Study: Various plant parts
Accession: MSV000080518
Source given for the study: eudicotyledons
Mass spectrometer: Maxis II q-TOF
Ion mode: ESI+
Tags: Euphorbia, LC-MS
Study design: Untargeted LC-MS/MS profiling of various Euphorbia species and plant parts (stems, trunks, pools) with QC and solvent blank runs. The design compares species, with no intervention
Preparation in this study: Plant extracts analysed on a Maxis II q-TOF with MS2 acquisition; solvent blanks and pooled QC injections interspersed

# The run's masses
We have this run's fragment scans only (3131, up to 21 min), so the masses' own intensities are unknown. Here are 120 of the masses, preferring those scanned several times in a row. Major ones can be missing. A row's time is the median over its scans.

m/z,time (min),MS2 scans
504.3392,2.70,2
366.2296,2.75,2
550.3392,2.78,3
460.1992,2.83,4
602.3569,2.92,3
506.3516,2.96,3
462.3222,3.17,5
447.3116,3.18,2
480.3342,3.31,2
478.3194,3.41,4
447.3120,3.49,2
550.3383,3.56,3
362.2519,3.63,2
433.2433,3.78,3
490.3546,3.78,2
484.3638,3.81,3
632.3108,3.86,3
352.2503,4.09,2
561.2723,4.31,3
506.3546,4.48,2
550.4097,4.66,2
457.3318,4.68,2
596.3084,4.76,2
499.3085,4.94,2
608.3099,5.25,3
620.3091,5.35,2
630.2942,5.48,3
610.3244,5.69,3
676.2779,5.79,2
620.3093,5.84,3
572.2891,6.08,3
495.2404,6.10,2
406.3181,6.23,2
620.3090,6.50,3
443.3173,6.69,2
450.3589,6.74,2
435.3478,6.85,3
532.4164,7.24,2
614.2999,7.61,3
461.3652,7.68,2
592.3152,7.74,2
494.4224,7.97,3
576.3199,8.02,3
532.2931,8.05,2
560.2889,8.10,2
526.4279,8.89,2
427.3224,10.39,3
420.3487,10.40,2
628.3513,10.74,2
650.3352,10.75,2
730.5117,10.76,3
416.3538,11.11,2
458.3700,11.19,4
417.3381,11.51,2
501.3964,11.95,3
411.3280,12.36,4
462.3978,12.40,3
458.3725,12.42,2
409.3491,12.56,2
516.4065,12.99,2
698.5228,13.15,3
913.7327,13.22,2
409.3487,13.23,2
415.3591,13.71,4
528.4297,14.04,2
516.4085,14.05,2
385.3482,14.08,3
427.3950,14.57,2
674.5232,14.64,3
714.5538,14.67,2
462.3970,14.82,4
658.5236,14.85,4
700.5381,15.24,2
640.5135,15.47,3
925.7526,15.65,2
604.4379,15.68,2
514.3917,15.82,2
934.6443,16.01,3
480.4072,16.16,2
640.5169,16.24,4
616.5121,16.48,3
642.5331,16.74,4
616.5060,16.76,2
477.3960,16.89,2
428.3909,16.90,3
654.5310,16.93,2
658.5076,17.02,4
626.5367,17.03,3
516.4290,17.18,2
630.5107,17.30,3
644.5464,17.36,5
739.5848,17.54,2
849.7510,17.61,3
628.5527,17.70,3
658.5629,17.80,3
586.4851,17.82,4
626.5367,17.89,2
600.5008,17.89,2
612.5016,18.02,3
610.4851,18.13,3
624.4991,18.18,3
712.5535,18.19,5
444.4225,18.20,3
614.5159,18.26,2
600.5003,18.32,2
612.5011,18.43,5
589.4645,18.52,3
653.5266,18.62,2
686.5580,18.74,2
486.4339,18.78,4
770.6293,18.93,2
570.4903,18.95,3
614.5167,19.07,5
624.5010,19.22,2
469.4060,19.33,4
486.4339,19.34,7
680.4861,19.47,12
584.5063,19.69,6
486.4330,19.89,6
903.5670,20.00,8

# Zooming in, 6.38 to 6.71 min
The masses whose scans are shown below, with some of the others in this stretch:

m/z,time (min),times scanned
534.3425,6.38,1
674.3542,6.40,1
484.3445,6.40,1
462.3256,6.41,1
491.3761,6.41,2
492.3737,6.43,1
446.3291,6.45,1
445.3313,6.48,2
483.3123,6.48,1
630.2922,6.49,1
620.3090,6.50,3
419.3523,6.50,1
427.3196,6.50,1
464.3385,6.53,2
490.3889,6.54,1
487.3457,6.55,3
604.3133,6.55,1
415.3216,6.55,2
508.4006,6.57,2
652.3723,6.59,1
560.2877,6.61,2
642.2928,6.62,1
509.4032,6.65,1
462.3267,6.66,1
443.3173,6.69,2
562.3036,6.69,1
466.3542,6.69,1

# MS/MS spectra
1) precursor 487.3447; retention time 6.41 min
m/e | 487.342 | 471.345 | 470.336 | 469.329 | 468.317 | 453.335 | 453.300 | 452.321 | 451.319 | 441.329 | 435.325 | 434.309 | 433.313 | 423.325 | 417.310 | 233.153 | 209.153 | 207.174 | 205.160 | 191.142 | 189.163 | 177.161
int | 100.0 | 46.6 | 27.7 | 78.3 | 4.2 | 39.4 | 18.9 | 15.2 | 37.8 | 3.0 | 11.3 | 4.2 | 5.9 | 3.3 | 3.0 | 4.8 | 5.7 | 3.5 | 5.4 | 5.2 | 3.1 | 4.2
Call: The ion is C30H47O5+. Estimated probability 0.91.
Annotated peaks:
- 487.342: C30H47O5+ (precursor)
- 470.336: C30H46O4+•
- 469.329: C30H45O4+ (loss of H2O)
- 453.300: C29H41O4+
- 451.319: C30H43O3+ (loss of 2 H2O)
- 423.325: C29H43O2+ (loss of CH2O2 + H2O)
- 233.153: C15H21O2+
- 209.153: C13H21O2+
- 207.174: C14H23O+

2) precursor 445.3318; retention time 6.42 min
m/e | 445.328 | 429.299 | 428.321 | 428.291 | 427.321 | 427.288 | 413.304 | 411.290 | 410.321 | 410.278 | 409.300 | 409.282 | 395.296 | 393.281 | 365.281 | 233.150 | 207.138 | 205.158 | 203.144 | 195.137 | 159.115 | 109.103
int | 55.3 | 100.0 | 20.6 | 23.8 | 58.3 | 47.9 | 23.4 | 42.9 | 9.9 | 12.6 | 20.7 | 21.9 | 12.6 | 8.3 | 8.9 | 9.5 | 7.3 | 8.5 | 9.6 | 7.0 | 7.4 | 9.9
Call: Neutral losses: H2O to 427.321, CH4O to 413.304.

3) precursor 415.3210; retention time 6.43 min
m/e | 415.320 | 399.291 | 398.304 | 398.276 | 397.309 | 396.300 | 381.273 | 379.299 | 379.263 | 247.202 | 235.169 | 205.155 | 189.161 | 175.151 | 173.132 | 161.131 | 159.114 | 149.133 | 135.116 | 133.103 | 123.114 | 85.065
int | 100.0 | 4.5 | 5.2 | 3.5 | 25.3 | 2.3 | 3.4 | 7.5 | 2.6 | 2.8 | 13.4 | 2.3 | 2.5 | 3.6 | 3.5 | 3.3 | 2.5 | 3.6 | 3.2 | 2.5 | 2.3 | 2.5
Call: The ion is C27H43O3+. Estimated probability 0.96.
Annotated peaks:
- 415.320: C27H43O3+ (precursor)
- 399.291: C26H39O3+ (loss of CH4)
- 397.309: C27H41O2+ (loss of H2O)
- 379.299: C27H39O+ (loss of 2 H2O)
- 235.169: C15H23O2+ (loss of C12H20O)
- 173.132: C13H17+
- 85.065: C5H9O+

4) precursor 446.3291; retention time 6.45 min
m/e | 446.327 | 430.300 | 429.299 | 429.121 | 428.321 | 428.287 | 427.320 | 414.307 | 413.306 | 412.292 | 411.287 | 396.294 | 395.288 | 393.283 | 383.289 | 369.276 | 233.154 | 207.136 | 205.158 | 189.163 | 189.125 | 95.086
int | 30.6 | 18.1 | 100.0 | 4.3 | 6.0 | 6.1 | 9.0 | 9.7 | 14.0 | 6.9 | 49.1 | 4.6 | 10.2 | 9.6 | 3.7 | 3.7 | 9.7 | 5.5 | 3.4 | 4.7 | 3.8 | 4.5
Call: Best ion formula, uncertain: C27H44NO4+. Another ion of the same compound would help confirm this. Estimated probability 0.85.
Annotated peaks:
- 446.327: C27H44NO4+ (precursor)
- 429.299: C27H41O4+ (loss of NH3)
- 233.154: C15H21O2+
- 95.086: C7H11+

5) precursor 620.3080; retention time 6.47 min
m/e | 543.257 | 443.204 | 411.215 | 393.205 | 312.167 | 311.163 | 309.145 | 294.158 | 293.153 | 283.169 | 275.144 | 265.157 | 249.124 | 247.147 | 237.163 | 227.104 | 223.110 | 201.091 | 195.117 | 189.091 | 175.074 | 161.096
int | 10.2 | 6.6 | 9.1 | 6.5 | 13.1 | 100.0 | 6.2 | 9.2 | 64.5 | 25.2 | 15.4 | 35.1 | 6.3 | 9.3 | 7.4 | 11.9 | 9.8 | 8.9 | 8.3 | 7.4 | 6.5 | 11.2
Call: C32H46NO11+; most likely C32H42O11 as [M+NH4]+. No structure assigned. Estimated probability 0.95.
Annotated peaks:
- 543.257: C30H39O9+ (loss of C2H7NO2)
- 411.215: C25H31O5+
- 393.205: C25H29O4+
- 311.163: C20H23O3+
- 293.153: C20H21O2+
- 283.169: C19H23O2+
- 275.144: C20H19O+
- 265.157: C19H21O+
- 247.147: C19H19+
- 237.163: C18H21+
- 201.091: C13H13O2+
- 195.117: C15H15+
- 189.091: C12H13O2+
- 161.096: C11H13O+

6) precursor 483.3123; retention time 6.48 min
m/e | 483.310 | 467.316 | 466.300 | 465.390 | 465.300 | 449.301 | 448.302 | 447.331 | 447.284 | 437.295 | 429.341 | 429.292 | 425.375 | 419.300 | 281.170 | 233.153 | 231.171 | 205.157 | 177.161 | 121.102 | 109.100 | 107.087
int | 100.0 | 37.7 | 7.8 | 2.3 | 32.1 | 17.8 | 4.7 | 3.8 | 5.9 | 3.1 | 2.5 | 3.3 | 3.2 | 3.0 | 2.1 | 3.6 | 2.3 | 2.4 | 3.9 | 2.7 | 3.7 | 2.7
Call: Best ion formula, uncertain: C30H43O5+. Possibly formed in the source.

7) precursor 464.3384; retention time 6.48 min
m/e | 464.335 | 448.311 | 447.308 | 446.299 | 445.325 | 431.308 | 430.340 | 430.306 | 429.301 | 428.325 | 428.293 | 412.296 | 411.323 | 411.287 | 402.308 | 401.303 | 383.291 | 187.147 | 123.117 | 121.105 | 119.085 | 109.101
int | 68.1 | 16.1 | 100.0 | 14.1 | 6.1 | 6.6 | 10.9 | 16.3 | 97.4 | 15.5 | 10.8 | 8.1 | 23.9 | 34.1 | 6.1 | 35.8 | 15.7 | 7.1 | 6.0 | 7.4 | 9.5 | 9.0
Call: C27H46NO5+; most likely C27H42O5 as [M+NH4]+. No structure assigned. Estimated probability 0.90.
Ranked candidates for C27H42O5 [M+NH4]+:
- CC(CCC(=O)O)C1CCC2(C)C3C(=O)CC4C(C)(C)C(O)CCC4(C)C3C(=O)CC12C 11%
- other 89%
Annotated peaks:
- 464.335: C27H46NO5+ (precursor)
- 447.308: C27H43O5+ (loss of NH3)
- 429.301: C27H41O4+ (loss of H2O + NH3)
- 428.293: C27H40O4+•
- 411.287: C27H39O3+ (loss of 2 H2O + NH3)
- 401.303: C26H41O3+ (loss of CH5NO2)
- 119.085: C9H11+
- 109.101: C8H13+

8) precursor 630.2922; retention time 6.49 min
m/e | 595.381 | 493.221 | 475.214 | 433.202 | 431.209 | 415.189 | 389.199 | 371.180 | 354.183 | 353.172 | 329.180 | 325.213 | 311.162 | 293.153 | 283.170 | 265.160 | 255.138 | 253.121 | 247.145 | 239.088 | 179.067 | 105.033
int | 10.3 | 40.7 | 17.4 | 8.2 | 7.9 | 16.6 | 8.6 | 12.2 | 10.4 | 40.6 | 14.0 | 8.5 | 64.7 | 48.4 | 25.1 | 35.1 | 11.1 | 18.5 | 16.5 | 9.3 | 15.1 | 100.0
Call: C33H44NO11+; most likely C33H40O11 as [M+NH4]+. No structure assigned. Estimated probability 0.77.
Annotated peaks:
- 493.221: C29H33O7+ (loss of C4H11NO4)
- 475.214: C22H35O11+ (loss of C11H9N)
- 433.202: C27H29O5+ (loss of C6H15NO6)
- 354.183: C22H26O4+•
- 329.180: C13H29O9+
- 293.153: C20H21O2+
- 283.170: C19H23O2+
- 265.160: C19H21O+
- 255.138: C17H19O2+
- 253.121: C17H17O2+
- 105.033: C7H5O+

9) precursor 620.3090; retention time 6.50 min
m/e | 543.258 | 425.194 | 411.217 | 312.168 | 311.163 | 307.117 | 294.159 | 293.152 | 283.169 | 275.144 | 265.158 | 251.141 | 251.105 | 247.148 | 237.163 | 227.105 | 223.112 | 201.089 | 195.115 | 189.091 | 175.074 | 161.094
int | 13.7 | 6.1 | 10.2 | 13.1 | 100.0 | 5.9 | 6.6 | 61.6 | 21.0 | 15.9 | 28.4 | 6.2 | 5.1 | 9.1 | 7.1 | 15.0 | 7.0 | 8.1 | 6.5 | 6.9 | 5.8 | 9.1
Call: C32H46NO11+; most likely C32H42O11 as [M+NH4]+. No structure assigned. Estimated probability 0.97.
Annotated peaks:
- 543.258: C30H39O9+ (loss of C2H7NO2)
- 425.194: C25H29O6+ (loss of C7H17NO5)
- 411.217: C25H31O5+
- 311.163: C20H23O3+
- 307.117: C16H19O6+
- 293.152: C20H21O2+
- 283.169: C19H23O2+
- 275.144: C20H19O+
- 265.158: C19H21O+
- 251.105: C17H15O2+
- 247.148: C19H19+
- 237.163: C18H21+
- 227.105: C15H15O2+
- 223.112: C16H15O+
- 189.091: C12H13O2+
- 175.074: C11H11O2+

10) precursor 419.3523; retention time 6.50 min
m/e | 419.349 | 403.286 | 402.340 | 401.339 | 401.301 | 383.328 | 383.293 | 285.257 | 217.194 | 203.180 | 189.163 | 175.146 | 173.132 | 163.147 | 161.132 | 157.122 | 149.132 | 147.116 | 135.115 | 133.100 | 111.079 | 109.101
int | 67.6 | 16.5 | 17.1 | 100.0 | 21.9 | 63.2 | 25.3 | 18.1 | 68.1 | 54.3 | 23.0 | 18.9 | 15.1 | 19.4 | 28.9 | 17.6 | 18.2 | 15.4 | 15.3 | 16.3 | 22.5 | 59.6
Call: Neutral losses: H2O to 401.339, 2 H2O to 383.328. Small ions: 173.132 C13H17+, 147.116 C11H15+, 109.101 C8H13+.

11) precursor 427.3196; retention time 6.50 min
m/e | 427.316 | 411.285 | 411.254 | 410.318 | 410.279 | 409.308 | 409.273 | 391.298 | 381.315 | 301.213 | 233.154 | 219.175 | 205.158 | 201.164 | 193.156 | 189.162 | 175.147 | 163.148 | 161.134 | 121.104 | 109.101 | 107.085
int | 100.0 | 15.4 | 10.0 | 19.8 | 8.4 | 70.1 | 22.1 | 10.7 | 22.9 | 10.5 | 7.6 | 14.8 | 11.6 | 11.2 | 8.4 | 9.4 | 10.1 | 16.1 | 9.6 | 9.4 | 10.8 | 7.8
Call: Neutral losses: H2O to 409.308, 2 H2O to 391.298. Small ions: 109.101 C8H13+, 107.085 C8H11+.

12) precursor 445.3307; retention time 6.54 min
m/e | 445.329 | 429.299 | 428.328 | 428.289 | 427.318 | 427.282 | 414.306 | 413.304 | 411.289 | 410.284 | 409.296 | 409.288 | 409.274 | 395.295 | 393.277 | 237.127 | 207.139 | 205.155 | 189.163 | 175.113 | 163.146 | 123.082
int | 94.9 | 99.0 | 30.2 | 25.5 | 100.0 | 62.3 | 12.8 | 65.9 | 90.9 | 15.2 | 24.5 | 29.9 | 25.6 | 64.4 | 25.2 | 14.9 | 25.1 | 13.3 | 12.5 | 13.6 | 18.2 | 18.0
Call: Best ion formula, uncertain: C28H45O4+. A better scan would help confirm this. Estimated probability 0.88.
Annotated peaks:
- 445.329: C28H45O4+ (precursor)
- 429.299: C27H41O4+ (loss of CH4)
- 428.328: C28H44O3+•
- 427.318: C28H43O3+ (loss of H2O)
- 413.304: C27H41O3+ (loss of CH4O)
- 411.289: C27H39O3+
- 395.295: C27H39O2+
- 393.277: C27H37O2+
- 237.127: C17H17O+
- 207.139: C13H19O2+

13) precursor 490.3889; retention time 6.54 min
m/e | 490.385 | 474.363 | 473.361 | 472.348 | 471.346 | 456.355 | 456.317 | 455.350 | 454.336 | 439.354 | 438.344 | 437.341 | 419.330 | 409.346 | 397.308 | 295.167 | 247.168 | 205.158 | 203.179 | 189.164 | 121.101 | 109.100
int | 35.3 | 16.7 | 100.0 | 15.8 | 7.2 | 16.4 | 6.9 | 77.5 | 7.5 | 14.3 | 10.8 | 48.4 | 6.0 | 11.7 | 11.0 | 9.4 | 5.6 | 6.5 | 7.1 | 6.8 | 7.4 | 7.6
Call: C30H52NO4+; most likely C30H48O4 as [M+NH4]+. No structure assigned. Estimated probability 0.97.
Annotated peaks:
- 490.385: C30H52NO4+ (precursor)
- 473.361: C30H49O4+ (loss of NH3)
- 455.350: C30H47O3+ (loss of H2O + NH3)
- 437.341: C30H45O2+ (loss of 2 H2O + NH3)
- 419.330: C30H43O+
- 409.346: C29H45O+
- 397.308: C27H41O2+
- 247.168: C16H23O2+
- 205.158: C14H21O+
- 109.100: C8H13+

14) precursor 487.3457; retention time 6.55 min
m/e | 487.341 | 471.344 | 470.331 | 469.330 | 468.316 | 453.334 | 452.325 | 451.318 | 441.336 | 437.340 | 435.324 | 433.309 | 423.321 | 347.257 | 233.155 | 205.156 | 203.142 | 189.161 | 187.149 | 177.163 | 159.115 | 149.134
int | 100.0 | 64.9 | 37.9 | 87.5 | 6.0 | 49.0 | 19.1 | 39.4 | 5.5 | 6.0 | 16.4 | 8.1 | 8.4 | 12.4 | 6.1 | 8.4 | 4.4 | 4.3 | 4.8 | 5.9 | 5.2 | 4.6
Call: The ion is C30H47O5+.

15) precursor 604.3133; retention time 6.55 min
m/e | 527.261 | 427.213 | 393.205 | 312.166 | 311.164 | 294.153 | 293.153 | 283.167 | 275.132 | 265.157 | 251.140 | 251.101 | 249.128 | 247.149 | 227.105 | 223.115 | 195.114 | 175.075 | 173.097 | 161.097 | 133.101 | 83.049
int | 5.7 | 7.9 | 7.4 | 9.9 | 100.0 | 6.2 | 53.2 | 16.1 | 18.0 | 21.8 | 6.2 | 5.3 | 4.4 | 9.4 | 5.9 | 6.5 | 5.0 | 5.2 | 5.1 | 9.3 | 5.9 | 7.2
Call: C32H46NO10+; most likely C32H42O10 as [M+NH4]+. No structure assigned. Estimated probability 0.97.
Annotated peaks:
- 527.261: C30H39O8+ (loss of C2H7NO2)
- 427.213: C25H31O6+ (loss of C7H15NO4)
- 393.205: C25H29O4+
- 311.164: C20H23O3+
- 294.153: C12H24NO7+
- 293.153: C20H21O2+
- 265.157: C19H21O+
- 249.128: C18H17O+
- 247.149: C19H19+
- 175.075: C11H11O2+
- 173.097: C12H13O+
- 161.097: C11H13O+
- 83.049: C5H7O+

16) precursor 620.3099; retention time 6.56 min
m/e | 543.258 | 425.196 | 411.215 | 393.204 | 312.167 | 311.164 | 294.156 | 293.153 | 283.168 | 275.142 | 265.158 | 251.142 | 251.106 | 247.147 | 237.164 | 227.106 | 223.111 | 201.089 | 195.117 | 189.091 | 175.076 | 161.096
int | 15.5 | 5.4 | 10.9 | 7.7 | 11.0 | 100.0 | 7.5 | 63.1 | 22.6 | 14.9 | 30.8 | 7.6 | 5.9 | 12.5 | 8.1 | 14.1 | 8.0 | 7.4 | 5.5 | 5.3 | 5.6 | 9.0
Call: C32H46NO11+; most likely C32H42O11 as [M+NH4]+. No structure assigned. Estimated probability 0.97.
Annotated peaks:
- 543.258: C30H39O9+ (loss of C2H7NO2)
- 425.196: C25H29O6+ (loss of C7H17NO5)
- 411.215: C25H31O5+
- 393.204: C25H29O4+
- 311.164: C20H23O3+
- 293.153: C20H21O2+
- 283.168: C19H23O2+
- 275.142: C20H19O+
- 265.158: C19H21O+
- 251.142: C18H19O+
- 251.106: C17H15O2+
- 247.147: C19H19+
- 237.164: C18H21+
- 227.106: C15H15O2+
- 223.111: C16H15O+
- 195.117: C15H15+
- 189.091: C12H13O2+
- 175.076: C11H11O2+
- 161.096: C11H13O+

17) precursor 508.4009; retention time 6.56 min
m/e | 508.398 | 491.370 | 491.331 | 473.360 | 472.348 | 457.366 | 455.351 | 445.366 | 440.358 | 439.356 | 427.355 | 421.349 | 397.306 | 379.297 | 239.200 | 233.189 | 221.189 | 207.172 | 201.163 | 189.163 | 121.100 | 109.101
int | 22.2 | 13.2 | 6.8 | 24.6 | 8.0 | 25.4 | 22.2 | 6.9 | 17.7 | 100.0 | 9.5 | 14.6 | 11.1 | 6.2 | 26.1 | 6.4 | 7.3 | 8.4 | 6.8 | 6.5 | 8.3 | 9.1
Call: C30H54NO5+; most likely C30H50O5 as [M+NH4]+. No structure assigned.

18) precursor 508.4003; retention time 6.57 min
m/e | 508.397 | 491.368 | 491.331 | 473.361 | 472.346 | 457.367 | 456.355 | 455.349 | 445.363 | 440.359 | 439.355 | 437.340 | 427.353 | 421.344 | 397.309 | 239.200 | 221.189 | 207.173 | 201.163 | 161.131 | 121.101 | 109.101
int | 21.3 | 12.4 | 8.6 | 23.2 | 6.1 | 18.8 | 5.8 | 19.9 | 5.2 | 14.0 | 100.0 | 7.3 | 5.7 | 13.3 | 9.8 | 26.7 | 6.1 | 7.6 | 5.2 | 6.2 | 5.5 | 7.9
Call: C30H54NO5+; most likely C30H50O5 as [M+NH4]+. No structure assigned.

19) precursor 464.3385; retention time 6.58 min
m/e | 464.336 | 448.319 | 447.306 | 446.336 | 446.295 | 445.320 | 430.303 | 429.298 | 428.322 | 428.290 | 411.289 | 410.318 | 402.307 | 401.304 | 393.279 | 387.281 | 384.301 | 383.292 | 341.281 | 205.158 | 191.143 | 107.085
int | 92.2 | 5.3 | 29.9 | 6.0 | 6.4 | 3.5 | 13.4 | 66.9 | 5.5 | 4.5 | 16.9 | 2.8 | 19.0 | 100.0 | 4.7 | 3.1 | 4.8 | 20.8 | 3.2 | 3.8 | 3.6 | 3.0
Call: C27H46NO5+; most likely C27H42O5 as [M+NH4]+. No structure assigned. Estimated probability 0.86.
Annotated peaks:
- 464.336: C27H46NO5+ (precursor)
- 429.298: C27H41O4+ (loss of H2O + NH3)
- 411.289: C27H39O3+ (loss of 2 H2O + NH3)
- 401.304: C26H41O3+ (loss of CH5NO2)
- 393.279: C27H37O2+

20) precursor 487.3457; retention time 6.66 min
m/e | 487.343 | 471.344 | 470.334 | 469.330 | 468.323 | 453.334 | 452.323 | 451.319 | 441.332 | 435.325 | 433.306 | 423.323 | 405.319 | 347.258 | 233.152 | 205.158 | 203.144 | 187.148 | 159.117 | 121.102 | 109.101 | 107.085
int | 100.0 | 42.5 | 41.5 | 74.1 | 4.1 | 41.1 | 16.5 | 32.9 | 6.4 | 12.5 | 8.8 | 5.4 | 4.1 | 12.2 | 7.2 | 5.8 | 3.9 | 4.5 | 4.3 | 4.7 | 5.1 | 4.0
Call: The ion is C30H47O5+.

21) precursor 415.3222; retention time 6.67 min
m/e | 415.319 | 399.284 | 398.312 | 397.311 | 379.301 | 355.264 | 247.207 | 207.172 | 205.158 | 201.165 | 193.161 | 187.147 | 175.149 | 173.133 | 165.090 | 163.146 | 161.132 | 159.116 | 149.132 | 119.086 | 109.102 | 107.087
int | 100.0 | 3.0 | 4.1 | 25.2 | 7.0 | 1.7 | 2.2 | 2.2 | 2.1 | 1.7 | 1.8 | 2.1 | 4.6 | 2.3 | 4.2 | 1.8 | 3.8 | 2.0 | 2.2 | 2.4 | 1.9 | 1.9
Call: The ion is C27H43O3+. Estimated probability 1.00.
Annotated peaks:
- 415.319: C27H43O3+ (precursor)
- 397.311: C27H41O2+ (loss of H2O)
- 379.301: C27H39O+ (loss of 2 H2O)
- 355.264: C24H35O2+ (loss of C3H8O)
- 247.207: C17H27O+ (loss of C10H16O2)
- 205.158: C14H21O+
- 201.165: C15H21+
- 173.133: C13H17+
- 165.090: C10H13O2+
- 159.116: C12H15+
- 119.086: C9H11+
- 109.102: C8H13+

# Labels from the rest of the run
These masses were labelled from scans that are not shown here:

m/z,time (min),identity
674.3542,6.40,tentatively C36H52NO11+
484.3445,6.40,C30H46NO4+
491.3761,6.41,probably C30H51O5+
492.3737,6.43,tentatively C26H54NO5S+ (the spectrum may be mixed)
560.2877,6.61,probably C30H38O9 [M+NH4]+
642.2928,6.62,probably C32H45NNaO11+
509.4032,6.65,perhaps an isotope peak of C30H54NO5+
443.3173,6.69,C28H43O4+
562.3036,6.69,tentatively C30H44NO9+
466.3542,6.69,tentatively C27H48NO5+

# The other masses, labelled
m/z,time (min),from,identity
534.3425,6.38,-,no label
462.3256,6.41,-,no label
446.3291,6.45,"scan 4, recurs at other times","tentatively C27H44NO4+ (perhaps background, or a peak's tail)"
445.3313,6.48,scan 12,tentatively C28H45O4+
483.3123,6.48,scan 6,tentatively C30H43O5+
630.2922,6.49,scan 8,probably C33H40O11 [M+NH4]+
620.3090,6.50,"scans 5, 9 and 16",probably C32H42O11 [M+NH4]+
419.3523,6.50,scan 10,no label
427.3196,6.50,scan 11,no label
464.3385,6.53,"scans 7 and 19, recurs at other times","probably C27H42O5 [M+NH4]+ (perhaps background, or a peak's tail)"
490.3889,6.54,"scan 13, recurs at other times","probably C30H48O4 [M+NH4]+ (perhaps background, or a peak's tail)"
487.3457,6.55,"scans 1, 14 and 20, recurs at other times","C30H47O5+ (perhaps background, or a peak's tail)"
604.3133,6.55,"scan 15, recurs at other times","probably C32H42O10 [M+NH4]+ (perhaps background, or a peak's tail)"
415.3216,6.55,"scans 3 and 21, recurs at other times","C27H43O3+ (perhaps background, or a peak's tail)"
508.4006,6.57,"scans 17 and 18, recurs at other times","probably C30H50O5 [M+NH4]+ (perhaps background, or a peak's tail)"
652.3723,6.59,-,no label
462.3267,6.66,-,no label